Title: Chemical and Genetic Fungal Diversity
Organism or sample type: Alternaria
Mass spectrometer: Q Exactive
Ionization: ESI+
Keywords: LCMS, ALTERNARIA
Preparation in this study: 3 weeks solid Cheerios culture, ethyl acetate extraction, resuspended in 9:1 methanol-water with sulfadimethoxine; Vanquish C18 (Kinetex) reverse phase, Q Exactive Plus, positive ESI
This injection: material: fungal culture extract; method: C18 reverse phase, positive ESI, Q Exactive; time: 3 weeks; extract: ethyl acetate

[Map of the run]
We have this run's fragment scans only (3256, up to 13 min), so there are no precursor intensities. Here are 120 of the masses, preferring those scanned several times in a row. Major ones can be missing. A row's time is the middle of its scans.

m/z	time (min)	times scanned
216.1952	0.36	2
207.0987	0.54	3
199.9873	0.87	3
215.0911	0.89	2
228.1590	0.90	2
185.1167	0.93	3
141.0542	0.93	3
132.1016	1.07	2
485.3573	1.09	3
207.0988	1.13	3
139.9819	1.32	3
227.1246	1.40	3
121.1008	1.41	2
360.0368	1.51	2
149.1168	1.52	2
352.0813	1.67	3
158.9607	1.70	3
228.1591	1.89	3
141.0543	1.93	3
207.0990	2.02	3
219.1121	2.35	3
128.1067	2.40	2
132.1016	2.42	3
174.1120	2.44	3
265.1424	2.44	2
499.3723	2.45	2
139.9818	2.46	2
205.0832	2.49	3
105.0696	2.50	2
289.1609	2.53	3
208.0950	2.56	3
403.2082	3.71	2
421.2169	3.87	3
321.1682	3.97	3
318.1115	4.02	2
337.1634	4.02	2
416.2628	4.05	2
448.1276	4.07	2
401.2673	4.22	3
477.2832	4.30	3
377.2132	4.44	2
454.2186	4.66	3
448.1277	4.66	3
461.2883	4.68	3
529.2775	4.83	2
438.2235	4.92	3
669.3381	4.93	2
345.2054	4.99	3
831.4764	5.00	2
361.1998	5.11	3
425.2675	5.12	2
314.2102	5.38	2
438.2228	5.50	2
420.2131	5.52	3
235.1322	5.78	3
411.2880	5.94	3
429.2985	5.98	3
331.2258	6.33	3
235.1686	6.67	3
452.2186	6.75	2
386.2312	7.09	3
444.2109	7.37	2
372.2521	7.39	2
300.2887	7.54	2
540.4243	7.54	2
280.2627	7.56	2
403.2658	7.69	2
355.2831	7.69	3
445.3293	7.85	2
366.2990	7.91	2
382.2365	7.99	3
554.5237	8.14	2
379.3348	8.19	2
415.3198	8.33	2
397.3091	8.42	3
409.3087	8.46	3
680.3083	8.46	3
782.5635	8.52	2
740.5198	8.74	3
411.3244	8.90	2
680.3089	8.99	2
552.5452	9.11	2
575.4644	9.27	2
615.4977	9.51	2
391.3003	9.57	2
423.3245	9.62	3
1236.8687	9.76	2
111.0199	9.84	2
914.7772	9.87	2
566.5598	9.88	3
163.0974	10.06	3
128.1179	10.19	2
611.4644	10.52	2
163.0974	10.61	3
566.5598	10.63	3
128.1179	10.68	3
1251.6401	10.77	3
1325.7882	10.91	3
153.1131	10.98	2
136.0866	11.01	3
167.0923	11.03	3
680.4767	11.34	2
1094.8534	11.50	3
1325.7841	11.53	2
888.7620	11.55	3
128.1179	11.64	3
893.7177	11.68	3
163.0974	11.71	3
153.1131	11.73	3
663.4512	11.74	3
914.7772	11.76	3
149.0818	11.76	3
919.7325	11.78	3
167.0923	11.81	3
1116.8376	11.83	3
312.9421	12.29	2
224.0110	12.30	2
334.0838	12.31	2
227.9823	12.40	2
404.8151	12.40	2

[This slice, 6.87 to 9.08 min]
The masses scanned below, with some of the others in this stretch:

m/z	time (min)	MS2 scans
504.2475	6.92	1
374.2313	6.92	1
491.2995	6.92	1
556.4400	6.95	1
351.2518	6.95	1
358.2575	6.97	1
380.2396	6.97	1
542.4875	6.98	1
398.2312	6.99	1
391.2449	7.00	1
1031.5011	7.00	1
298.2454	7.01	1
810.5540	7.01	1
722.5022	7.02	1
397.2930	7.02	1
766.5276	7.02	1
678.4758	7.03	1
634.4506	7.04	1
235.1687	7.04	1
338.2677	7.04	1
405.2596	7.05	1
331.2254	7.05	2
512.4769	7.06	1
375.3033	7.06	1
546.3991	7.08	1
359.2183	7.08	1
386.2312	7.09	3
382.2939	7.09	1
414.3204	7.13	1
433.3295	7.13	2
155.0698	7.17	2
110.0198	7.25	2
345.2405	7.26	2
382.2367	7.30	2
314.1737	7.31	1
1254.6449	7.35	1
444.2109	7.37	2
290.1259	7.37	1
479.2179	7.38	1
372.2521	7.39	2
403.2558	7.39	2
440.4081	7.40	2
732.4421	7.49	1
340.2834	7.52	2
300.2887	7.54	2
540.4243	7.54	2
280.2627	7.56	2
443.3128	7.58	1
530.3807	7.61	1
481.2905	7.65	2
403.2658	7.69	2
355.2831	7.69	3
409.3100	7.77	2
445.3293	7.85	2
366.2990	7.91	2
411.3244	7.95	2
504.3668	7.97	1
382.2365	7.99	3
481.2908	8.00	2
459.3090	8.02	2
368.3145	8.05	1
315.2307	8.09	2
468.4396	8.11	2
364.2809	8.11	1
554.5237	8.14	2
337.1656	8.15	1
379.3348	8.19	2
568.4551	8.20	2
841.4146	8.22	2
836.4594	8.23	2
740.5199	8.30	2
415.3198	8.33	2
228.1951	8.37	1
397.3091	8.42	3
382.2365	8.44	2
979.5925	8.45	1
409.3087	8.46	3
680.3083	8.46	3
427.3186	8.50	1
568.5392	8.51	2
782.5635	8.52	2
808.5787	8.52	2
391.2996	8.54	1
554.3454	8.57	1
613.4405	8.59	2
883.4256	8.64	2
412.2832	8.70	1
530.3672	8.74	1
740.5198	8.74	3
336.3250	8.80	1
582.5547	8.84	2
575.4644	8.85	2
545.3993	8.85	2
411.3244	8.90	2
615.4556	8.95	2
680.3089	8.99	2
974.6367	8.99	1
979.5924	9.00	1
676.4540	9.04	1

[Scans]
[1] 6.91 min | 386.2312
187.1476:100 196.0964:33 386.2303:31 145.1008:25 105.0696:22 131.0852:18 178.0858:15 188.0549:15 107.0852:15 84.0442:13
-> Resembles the [M+H]+ spectrum of a known compound (CC=CC=CC1C=CC2CC(C)CCC2C1(C)C(=O)c1c(O)[nH]c(C(C)O)c1O, m/z 400.2482); the precursor differs by -CH2. That gives C23H31NO4 ([M+H]+). Most simply one CH2 fewer (demethylated form or lower homolog), position undetermined. The link is tentative.
Peaks:
- 84.0442 C4H6NO+
- 105.0696 C8H9+
- 107.0852 C8H11+
- 131.0852 C10H11+
- 145.1008 C11H13+
- 178.0858 C10H12NO2+
- 187.1476 C14H19+
- 196.0964 C10H14NO3+
- 386.2303 C23H32NO4+ (precursor)

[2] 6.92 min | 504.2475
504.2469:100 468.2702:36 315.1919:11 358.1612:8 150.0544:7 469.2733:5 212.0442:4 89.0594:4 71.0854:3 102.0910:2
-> Neutral losses: HCl to 468.2702. By mass alone: 102.0910 C5H12NO+, 89.0594 C4H9O2+, 71.0854 C5H11+.

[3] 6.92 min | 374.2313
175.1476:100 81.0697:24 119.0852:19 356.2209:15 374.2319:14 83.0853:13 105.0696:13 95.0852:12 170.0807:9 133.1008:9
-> Level 3: C22H31NO4 | [M+H]+ | Equisetin or isomer | CC=CC1C=CC2CC(C)CCC2C1(C)C(O)=C1C(=O)C(CO)N(C)C1=O.
Peaks:
- 81.0697 C6H9+
- 83.0853 C6H11+
- 95.0852 C7H11+
- 105.0696 C8H9+
- 119.0852 C9H11+
- 133.1008 C10H13+
- 170.0807 C8H12NO3+
- 175.1476 C13H19+
- 356.2209 C22H30NO3+ (H2O lost)
- 374.2319 C22H32NO4+ (precursor)

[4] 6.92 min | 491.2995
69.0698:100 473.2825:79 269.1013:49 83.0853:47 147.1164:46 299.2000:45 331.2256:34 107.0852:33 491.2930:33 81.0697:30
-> The ion is C28H43O7+. Estimated probability 0.97.
Peaks:
- 69.0698 C5H9+
- 81.0697 C6H9+
- 83.0853 C6H11+
- 107.0852 C8H11+
- 147.1164 C11H15+
- 269.1013 C13H17O6+
- 299.2000 C20H27O2+
- 331.2256 C21H31O3+

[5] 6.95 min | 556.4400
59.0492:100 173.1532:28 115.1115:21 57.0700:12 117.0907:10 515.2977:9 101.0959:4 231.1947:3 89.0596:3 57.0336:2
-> Likely formula C28H58O9 ([M+NH4]+, ion C28H62NO9+). Estimated probability 0.97. Likely class: Organooxygen compounds.
Peaks:
- 57.0700 C4H9+
- 59.0492 C3H7O+
- 101.0959 C6H13O+
- 115.1115 C7H15O+
- 117.0907 C6H13O2+
- 173.1532 C10H21O2+
Chance of each structure for C28H58O9 [M+NH4]+:
- 49% CCCCOCC(C)OCC(C)OCC(C)OCC(C)OCC(C)OCC(C)OCC(C)OCC(C)O
- 8% CCCCOC(C)COC(C)COC(C)COC(C)COC(C)COC(C)COC(C)COC(C)CO
- 43% something else

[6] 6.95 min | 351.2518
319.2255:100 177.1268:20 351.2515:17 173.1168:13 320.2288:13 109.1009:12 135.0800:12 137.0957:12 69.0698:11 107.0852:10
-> Likely formula C21H34O4 ([M+H]+, ion C21H35O4+). Estimated probability 0.81.
Peaks:
- 69.0698 C5H9+
- 107.0852 C8H11+
- 109.1009 C8H13+
- 135.0800 C9H11O+
- 137.0957 C9H13O+
- 173.1168 C9H17O3+
- 177.1268 C12H17O+
- 319.2255 C20H31O3+ (CH4O lost)
- 351.2515 C21H35O4+ (precursor)

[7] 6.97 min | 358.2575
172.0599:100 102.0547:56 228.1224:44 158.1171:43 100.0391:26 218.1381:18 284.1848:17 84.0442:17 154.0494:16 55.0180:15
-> Likely formula C19H35NO5 ([M+H]+, ion C19H36NO5+). Estimated probability 0.88. Likely class: Carboxylic acids and derivatives.
Peaks:
- 55.0180 C3H3O+
- 84.0442 C4H6NO+
- 100.0391 C4H6NO2+
- 102.0547 C4H8NO2+
- 154.0494 C7H8NO3+
- 158.1171 C8H16NO2+
- 172.0599 C7H10NO4+
- 218.1381 C10H20NO4+
- 228.1224 C11H18NO4+
- 284.1848 C15H26NO4+ (C4H10O lost)

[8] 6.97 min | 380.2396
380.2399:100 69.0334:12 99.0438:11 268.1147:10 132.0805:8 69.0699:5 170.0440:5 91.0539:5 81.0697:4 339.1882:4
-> Comes out with scan 7, and together they fit one molecule, C19H35NO5, as [M+H]+ there and [M+Na]+ here. That would make the ion C19H35NNaO5+.
Peaks:
- 69.0334 C4H5O+
- 69.0699 C5H9+
- 81.0697 C6H9+
- 91.0539 C7H7+
- 99.0438 C5H7O2+
- 132.0805 C9H10N+
- 170.0440 C7H8NO4+
- 268.1147 C11H19NNaO5+
- 380.2399 C19H35NNaO5+ (precursor)

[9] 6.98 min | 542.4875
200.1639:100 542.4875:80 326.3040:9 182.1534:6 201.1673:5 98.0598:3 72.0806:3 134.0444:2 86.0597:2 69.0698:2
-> Tentative composition C31H64N3O4+. Estimated probability 0.58.
Peaks:
- 182.1534 C11H20NO+
- 200.1639 C11H22NO2+
- 326.3040 C20H40NO2+
- 542.4875 C31H64N3O4+ (precursor)

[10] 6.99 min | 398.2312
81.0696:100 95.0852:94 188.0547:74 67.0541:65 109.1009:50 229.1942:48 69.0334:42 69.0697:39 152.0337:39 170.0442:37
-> Tentative composition C24H32NO4+. Estimated probability 0.70.
Peaks:
- 67.0541 C5H7+
- 69.0334 C4H5O+
- 69.0697 C5H9+
- 81.0696 C6H9+
- 95.0852 C7H11+
- 109.1009 C8H13+
- 152.0337 C7H6NO3+
- 170.0442 C7H8NO4+
- 229.1942 C17H25+

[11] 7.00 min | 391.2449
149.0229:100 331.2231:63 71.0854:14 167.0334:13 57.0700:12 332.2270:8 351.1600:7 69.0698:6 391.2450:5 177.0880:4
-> Likely formula C21H36O5 ([M+Na]+, ion C21H36NaO5+). Estimated probability 0.91.
Peaks:
- 57.0700 C4H9+
- 69.0698 C5H9+
- 71.0854 C5H11+
- 149.0229 C8H5O3+
- 167.0334 C8H7O4+
- 177.0880 C9H14NaO2+
- 331.2231 C19H32NaO3+ (C2H4O2 lost)
- 391.2450 C21H36NaO5+ (precursor)
Chance of each structure for C21H36O5 [M+Na]+:
- 10% 1,2r-diacetoxy-4r-hydroxy-n-heptadeca-16-yne, C#CCCCCCCCCCCCC(O)CC(COC(C)=O)OC(C)=O
- 10% [(2R,4R)-2-acetyloxy-1-hydroxyheptadec-16-yn-4-yl] acetate, C#CCCCCCCCCCCCC(CC(CO)OC(C)=O)OC(C)=O
- 4% 1,4r-diacetoxy-2r-hydroxy-n-heptadec-16-yne, C#CCCCCCCCCCCCC(CC(O)COC(C)=O)OC(C)=O
- 76% something else

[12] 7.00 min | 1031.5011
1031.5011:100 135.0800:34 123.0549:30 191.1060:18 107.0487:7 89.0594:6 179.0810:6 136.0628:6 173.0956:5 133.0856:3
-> By mass alone: 135.0800 C9H11O+, 133.0856 C6H13O3+, 123.0549 C6H7N2O+, 107.0487 C7H7O+, 89.0594 C4H9O2+. Often a marker: 89.0594 (polyethylene glycol unit); isomers are possible.

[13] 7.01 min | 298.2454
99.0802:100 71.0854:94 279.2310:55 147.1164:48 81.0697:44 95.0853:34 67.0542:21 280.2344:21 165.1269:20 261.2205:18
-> The ion is C18H33O3+. What was isolated is the M+1 isotope of that ion. Estimated probability 0.94.

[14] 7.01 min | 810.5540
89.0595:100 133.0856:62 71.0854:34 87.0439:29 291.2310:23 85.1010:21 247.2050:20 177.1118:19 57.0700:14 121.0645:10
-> [M+NH4]+ of C41H76O14; a weak lead is CCCCCCCCCc1ccc(OCCOCCOCCOCCOCCOCCOCCOCCOCCOCCOCCOCCOCCO)cc1 or something close to it. Estimated probability 0.52.
Peaks:
- 57.0700 C4H9+
- 71.0854 C5H11+
- 85.1010 C6H13+
- 87.0439 C4H7O2+
- 89.0595 C4H9O2+
- 121.0645 C8H9O+
- 133.0856 C6H13O3+
- 177.1118 C8H17O4+
- 247.2050 C17H27O+
- 291.2310 C19H31O2+
Chance of each structure for C41H76O14 [M+NH4]+:
- 23% CCCCCCCCCc1ccc(OCCOCCOCCOCCOCCOCCOCCOCCOCCOCCOCCOCCOCCO)cc1
- 5% CCCCCCC(C)(C)c1ccc(OCCOCCOCCOCCOCCOCCOCCOCCOCCOCCOCCOCCOCCO)cc1
- 5% CCC(C)CCC(CC)c1ccc(OCCOCCOCCOCCOCCOCCOCCOCCOCCOCCOCCOCCOCCO)cc1
- 3% CCCCCC(C)(CC)c1ccc(OCCOCCOCCOCCOCCOCCOCCOCCOCCOCCOCCOCCOCCO)cc1
- 64% something else

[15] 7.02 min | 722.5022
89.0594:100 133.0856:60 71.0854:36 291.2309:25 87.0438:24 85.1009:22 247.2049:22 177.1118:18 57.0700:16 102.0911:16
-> [M+NH4]+ of C37H68O12; a weak lead is CCCCCCCCCc1ccc(OCCOCCOCCOCCOCCOCCOCCOCCOCCOCCOCCO)cc1 or something close to it. Estimated probability 0.52. Likely class: Phenol ethers.
Peaks:
- 57.0700 C4H9+
- 71.0854 C5H11+
- 85.1009 C6H13+
- 87.0438 C4H7O2+
- 89.0594 C4H9O2+
- 133.0856 C6H13O3+
- 177.1118 C8H17O4+
- 247.2049 C17H27O+
- 291.2309 C19H31O2+
Chance of each structure for C37H68O12 [M+NH4]+:
- 37% CCCCCCCCCc1ccc(OCCOCCOCCOCCOCCOCCOCCOCCOCCOCCOCCO)cc1
- 11% CCCCCCC(C)(C)c1ccc(OCCOCCOCCOCCOCCOCCOCCOCCOCCOCCOCCO)cc1
- 6% CCC(C)CCC(CC)c1ccc(OCCOCCOCCOCCOCCOCCOCCOCCOCCOCCOCCO)cc1
- 46% something else

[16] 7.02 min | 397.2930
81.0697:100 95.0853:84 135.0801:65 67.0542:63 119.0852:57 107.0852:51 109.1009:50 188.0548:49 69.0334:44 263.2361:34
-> Tentative composition C23H41O5+.
Peaks:
- 67.0542 C5H7+
- 69.0334 C4H5O+
- 81.0697 C6H9+
- 95.0853 C7H11+
- 107.0852 C8H11+
- 109.1009 C8H13+
- 119.0852 C9H11+
- 135.0801 C9H11O+
- 263.2361 C18H31O+

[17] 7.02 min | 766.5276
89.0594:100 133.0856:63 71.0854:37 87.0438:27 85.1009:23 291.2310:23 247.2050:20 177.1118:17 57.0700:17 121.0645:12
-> [M+NH4]+ of C39H72O13; a weak lead is CCCCCCCCCc1ccc(OCCOCCOCCOCCOCCOCCOCCOCCOCCOCCOCCOCCO)cc1 or something close to it. Estimated probability 0.52.
Peaks:
- 57.0700 C4H9+
- 71.0854 C5H11+
- 85.1009 C6H13+
- 87.0438 C4H7O2+
- 89.0594 C4H9O2+
- 121.0645 C8H9O+
- 133.0856 C6H13O3+
- 177.1118 C8H17O4+
- 247.2050 C17H27O+
- 291.2310 C19H31O2+
Chance of each structure for C39H72O13 [M+NH4]+:
- 33% CCCCCCCCCc1ccc(OCCOCCOCCOCCOCCOCCOCCOCCOCCOCCOCCOCCO)cc1
- 4% CCCCCCC(C)(C)c1ccc(OCCOCCOCCOCCOCCOCCOCCOCCOCCOCCOCCOCCO)cc1
- 63% something else

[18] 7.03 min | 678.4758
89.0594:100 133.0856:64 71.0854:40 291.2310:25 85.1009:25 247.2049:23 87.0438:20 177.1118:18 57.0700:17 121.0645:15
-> The ion is C35H68NO11+. Estimated probability 0.99. Likely class: Phenol ethers.
Peaks:
- 57.0700 C4H9+
- 71.0854 C5H11+
- 85.1009 C6H13+
- 87.0438 C4H7O2+
- 89.0594 C4H9O2+
- 121.0645 C8H9O+
- 133.0856 C6H13O3+
- 177.1118 C8H17O4+
- 247.2049 C17H27O+
- 291.2310 C19H31O2+

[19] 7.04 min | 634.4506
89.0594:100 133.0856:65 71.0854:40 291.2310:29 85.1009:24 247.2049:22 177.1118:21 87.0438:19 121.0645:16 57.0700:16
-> The ion is C33H64NO10+. Estimated probability 1.00.
Peaks:
- 57.0700 C4H9+
- 71.0854 C5H11+
- 85.1009 C6H13+
- 87.0438 C4H7O2+
- 89.0594 C4H9O2+
- 121.0645 C8H9O+
- 133.0856 C6H13O3+
- 177.1118 C8H17O4+
- 247.2049 C17H27O+
- 291.2310 C19H31O2+

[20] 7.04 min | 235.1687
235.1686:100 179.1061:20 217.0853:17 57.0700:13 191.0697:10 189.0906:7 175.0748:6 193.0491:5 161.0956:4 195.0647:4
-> Likely formula C15H22O2 ([M+H]+, ion C15H23O2+).

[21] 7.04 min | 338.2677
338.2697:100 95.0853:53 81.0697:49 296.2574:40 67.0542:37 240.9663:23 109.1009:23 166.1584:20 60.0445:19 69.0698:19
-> The ion is C20H36NO3+. Estimated probability 1.00.
Peaks:
- 60.0445 C2H6NO+
- 67.0542 C5H7+
- 69.0698 C5H9+
- 81.0697 C6H9+
- 95.0853 C7H11+
- 109.1009 C8H13+
- 166.1584 C11H20N+
- 296.2574 C18H34NO2+ (C2H2O lost)
- 338.2697 C20H36NO3+ (precursor)

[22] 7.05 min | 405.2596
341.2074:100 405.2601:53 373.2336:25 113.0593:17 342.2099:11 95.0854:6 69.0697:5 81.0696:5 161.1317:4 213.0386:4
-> Likely formula C22H38O5 ([M+Na]+, ion C22H38NaO5+). Estimated probability 0.79.
Peaks:
- 69.0697 C5H9+
- 81.0696 C6H9+
- 95.0854 C7H11+
- 113.0593 C6H9O2+
- 161.1317 C12H17+
- 373.2336 C21H34NaO4+ (CH4O lost)
- 405.2601 C22H38NaO5+ (precursor)
Chance of each structure for C22H38O5 [M+Na]+:
- 12% CCCCCC(C=CC1C(OC)CC(=O)C1CCCCCCC(=O)O)OC
- 88% something else

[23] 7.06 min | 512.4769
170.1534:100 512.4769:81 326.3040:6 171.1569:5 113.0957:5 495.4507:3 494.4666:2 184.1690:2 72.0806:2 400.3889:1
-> Tentative composition C30H62N3O3+. Estimated probability 0.67.
Peaks:
- 113.0957 C7H13O+
- 170.1534 C10H20NO+
- 326.3040 C20H40NO2+
- 512.4769 C30H62N3O3+ (precursor)

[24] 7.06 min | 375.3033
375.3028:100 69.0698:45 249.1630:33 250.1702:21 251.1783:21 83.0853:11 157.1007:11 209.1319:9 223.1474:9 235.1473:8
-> The ion is C28H39+. Estimated probability 1.00.
Peaks:
- 69.0698 C5H9+
- 83.0853 C6H11+
- 157.1007 C12H13+
- 209.1319 C16H17+
- 223.1474 C17H19+
- 235.1473 C18H19+
- 249.1630 C19H21+
- 250.1702 C19H22+•
- 251.1783 C19H23+
- 375.3028 C28H39+ (precursor)

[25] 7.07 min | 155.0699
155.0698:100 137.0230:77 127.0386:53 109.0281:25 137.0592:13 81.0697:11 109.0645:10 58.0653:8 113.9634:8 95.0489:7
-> Likely formula C8H10O3 ([M+H]+, ion C8H11O3+). Estimated probability 0.76.
Peaks:
- 81.0697 C6H9+ (C2H2O3 lost)
- 95.0489 C6H7O+ (C2H4O2 lost)
- 109.0281 C6H5O2+ (C2H6O lost)
- 109.0645 C7H9O+ (CH2O2 lost)
- 127.0386 C6H7O3+ (C2H4 lost)
- 137.0592 C8H9O2+ (H2O lost)
- 155.0698 C8H11O3+ (precursor)

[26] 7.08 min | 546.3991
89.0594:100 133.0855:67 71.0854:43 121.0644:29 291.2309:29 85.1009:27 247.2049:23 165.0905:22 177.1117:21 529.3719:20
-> The ion is C29H56NO8+. Estimated probability 1.00. Likely class: Benzene and substituted derivatives.
Peaks:
- 71.0854 C5H11+
- 85.1009 C6H13+
- 121.0644 C8H9O+
- 165.0905 C10H13O2+
- 247.2049 C17H27O+
- 291.2309 C19H31O2+
- 529.3719 C29H53O8+ (NH3 lost)

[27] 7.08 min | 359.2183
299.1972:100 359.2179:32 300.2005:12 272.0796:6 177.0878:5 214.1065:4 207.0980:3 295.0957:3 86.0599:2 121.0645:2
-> Likely formula C20H32O4 ([M+Na]+, ion C20H32NaO4+). Estimated probability 0.99.
Peaks:
- 177.0878 C9H14NaO2+
- 299.1972 C18H28NaO2+ (C2H4O2 lost)
- 359.2179 C20H32NaO4+ (precursor)
Chance of each structure for C20H32O4 [M+Na]+:
- 16% 8-acetyloxyoctadeca-9,12,15-trienoic acid, CCC=CCC=CCC=CC(CCCCCCC(=O)O)OC(C)=O
- 8% CC(=O)OC1(C)CCC2C3CCC(CC(=O)O)C(C)C3CCC21C
- 8% 9-acetyloxyoctadeca-10,12,15-trienoic acid, CCC=CCC=CC=CC(CCCCCCCC(=O)O)OC(C)=O
- 4% CC(=O)OC1CC(C)C2(CCCC(=O)O2)C2(C)CCCC(C)(C)C12
- 64% something else

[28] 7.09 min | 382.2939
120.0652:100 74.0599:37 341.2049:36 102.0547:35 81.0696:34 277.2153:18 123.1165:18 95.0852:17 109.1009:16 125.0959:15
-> The ion is C22H40NO4+. Estimated probability 1.00. Likely class: Carboxylic acids and derivatives.
Peaks:
- 74.0599 C3H8NO+
- 81.0696 C6H9+
- 95.0852 C7H11+
- 102.0547 C4H8NO2+
- 109.1009 C8H13+
- 120.0652 C4H10NO3+
- 123.1165 C9H15+
- 125.0959 C8H13O+
- 277.2153 C18H29O2+

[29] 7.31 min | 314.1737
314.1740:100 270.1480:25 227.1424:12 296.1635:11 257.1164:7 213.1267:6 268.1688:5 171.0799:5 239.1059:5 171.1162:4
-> The ion is C19H24NO3+. Estimated probability 1.00.
Peaks:
- 171.0799 C12H11O+
- 171.1162 C13H15+
- 213.1267 C15H17O+
- 227.1424 C16H19O+ (C3H5NO2 lost)
- 239.1059 C16H15O2+ (C3H9NO lost)
- 257.1164 C16H17O3+ (C3H7N lost)
- 268.1688 C18H22NO+ (CH2O2 lost)
- 270.1480 C17H20NO2+ (C2H4O lost)
- 296.1635 C19H22NO2+ (H2O lost)
- 314.1740 C19H24NO3+ (precursor)

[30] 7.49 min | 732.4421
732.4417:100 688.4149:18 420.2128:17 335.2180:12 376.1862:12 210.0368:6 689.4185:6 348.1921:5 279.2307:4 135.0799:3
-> By mass alone: 135.0799 C9H11O+.

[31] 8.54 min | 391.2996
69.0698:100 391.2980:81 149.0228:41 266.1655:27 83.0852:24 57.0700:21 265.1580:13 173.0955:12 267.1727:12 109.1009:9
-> The ion is C28H39O+. May be an in-source fragment. Estimated probability 0.93.
Peaks:
- 57.0700 C4H9+
- 69.0698 C5H9+
- 83.0852 C6H11+
- 109.1009 C8H13+
- 173.0955 C12H13O+
- 265.1580 C19H21O+
- 266.1655 C19H22O+•
- 267.1727 C19H23O+
- 391.2980 C28H39O+ (precursor)

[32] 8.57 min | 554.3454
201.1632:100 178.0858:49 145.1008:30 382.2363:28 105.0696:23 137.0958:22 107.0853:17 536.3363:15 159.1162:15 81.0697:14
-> Precursor ion composition C33H48NO6+; no structure assigned.
Peaks:
- 81.0697 C6H9+
- 105.0696 C8H9+
- 107.0853 C8H11+
- 137.0958 C9H13O+
- 145.1008 C11H13+
- 159.1162 C12H15+
- 178.0858 C10H12NO2+
- 201.1632 C15H21+
- 382.2363 C24H32NO3+
- 536.3363 C33H46NO5+ (H2O lost)

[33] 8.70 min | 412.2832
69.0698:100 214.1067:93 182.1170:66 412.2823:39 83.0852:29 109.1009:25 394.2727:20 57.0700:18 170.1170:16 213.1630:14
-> The ion is C26H38NO3+. Estimated probability 0.93.
Peaks:
- 57.0700 C4H9+
- 69.0698 C5H9+
- 83.0852 C6H11+
- 109.1009 C8H13+
- 170.1170 C9H16NO2+
- 182.1170 C10H16NO2+
- 213.1630 C16H21+
- 394.2727 C26H36NO2+ (H2O lost)
- 412.2823 C26H38NO3+ (precursor)

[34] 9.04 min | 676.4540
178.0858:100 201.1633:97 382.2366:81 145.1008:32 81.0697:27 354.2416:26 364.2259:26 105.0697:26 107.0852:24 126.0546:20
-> By mass alone: 145.1008 C11H13+, 126.0546 C6H8NO2+, 107.0852 C8H11+, 105.0697 C8H9+, 81.0697 C6H9+. Formula candidates: C42H62NO6+ 0.32.

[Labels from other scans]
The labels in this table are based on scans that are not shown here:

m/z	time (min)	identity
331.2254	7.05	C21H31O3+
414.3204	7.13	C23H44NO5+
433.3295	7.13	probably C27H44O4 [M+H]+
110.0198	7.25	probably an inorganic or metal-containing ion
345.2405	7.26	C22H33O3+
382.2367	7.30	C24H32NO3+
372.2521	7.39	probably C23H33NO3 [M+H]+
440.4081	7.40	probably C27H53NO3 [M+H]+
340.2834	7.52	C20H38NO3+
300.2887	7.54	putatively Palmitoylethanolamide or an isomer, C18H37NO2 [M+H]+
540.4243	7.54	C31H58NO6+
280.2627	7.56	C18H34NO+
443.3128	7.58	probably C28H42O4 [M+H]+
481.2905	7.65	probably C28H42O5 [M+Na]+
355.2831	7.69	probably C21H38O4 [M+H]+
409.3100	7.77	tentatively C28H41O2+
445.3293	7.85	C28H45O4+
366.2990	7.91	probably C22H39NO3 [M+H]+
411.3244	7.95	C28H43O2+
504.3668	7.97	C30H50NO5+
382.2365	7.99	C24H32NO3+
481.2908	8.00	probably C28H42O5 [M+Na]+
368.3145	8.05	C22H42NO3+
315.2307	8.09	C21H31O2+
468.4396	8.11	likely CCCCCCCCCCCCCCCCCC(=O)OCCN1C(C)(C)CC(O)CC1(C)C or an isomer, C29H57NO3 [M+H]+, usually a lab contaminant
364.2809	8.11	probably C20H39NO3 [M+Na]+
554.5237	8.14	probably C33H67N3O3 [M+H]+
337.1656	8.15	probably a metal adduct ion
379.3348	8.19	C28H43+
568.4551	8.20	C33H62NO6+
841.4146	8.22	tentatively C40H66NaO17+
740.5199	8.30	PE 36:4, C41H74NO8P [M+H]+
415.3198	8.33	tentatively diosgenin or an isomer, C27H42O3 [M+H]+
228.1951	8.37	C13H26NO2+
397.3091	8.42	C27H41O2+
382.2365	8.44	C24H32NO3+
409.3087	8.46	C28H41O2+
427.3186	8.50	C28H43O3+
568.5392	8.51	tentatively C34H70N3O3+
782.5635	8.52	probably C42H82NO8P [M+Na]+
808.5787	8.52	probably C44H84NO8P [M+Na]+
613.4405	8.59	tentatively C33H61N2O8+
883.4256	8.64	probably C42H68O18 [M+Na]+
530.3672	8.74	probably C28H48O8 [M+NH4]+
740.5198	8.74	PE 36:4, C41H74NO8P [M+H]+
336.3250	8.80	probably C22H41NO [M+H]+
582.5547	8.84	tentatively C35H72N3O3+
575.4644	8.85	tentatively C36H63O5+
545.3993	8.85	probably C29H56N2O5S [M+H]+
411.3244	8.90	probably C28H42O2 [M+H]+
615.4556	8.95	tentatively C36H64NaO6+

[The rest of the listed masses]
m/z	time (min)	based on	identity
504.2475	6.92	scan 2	unknown
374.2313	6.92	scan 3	tentatively Equisetin or an isomer, C22H31NO4 [M+H]+
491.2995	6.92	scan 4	C28H43O7+
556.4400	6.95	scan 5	probably C28H58O9 [M+NH4]+
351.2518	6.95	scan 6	probably C21H34O4 [M+H]+
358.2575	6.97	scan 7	probably C19H35NO5 [M+H]+
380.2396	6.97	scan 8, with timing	probably [M+Na]+ of the molecule that gives 358.2575 (C19H35NO5)
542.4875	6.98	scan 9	tentatively C31H64N3O4+
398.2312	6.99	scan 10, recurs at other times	tentatively C24H32NO4+ (perhaps background, or a peak's tail)
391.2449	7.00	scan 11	probably C21H36O5 [M+Na]+
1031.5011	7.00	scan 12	unknown
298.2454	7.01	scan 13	perhaps an isotope peak of C18H33O3+
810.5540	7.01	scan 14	tentatively CCCCCCCCCc1ccc(OCCOCCOCCOCCOCCOCCOCCOCCOCCOCCOCCOCCOCCO)cc1 or an isomer, C41H76O14 [M+NH4]+, usually a lab contaminant
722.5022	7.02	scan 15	tentatively CCCCCCCCCc1ccc(OCCOCCOCCOCCOCCOCCOCCOCCOCCOCCOCCO)cc1 or an isomer, C37H68O12 [M+NH4]+, usually a lab contaminant
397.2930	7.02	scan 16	tentatively C23H41O5+
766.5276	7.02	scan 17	tentatively CCCCCCCCCc1ccc(OCCOCCOCCOCCOCCOCCOCCOCCOCCOCCOCCOCCO)cc1 or an isomer, C39H72O13 [M+NH4]+, usually a lab contaminant
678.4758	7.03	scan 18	C35H68NO11+, in a PEG-type series, so probably a contaminant
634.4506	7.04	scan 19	C33H64NO10+, in a PEG-type series, so probably a contaminant
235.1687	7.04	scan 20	probably C15H22O2 [M+H]+
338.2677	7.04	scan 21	C20H36NO3+
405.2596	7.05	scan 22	probably C22H38O5 [M+Na]+
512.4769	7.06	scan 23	tentatively C30H62N3O3+
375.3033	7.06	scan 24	C28H39+
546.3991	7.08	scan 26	C29H56NO8+, in a PEG-type series, so probably a contaminant
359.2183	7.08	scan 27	probably C20H32O4 [M+Na]+
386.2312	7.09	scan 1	probably C23H31NO4 [M+H]+
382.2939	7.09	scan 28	C22H40NO4+
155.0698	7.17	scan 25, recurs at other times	probably C8H10O3 [M+H]+ (perhaps background, or a peak's tail)
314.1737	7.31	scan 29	C19H24NO3+
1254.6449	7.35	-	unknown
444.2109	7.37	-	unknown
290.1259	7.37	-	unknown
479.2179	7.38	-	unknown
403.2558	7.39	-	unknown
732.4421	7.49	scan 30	unknown
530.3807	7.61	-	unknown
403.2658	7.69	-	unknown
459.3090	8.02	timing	probably [M+H]+ of the molecule that gives 481.2908 (C28H42O5)
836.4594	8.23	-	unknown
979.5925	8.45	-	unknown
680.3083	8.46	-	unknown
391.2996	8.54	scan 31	probably C28H39O+
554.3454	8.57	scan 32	C33H48NO6+
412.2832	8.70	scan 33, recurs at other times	C26H38NO3+ (perhaps background, or a peak's tail)
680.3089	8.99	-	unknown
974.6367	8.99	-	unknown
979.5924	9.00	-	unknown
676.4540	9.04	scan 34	unknown

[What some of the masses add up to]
- At 6.97 min, 2 masses probably come from one molecule, C19H35NO5: 358.2575 [M+H]+ and 380.2396 [M+Na]+.
- At 8.00 min, 2 masses probably come from one molecule, C28H42O5: 481.2908 [M+Na]+ and 459.3090 [M+H]+.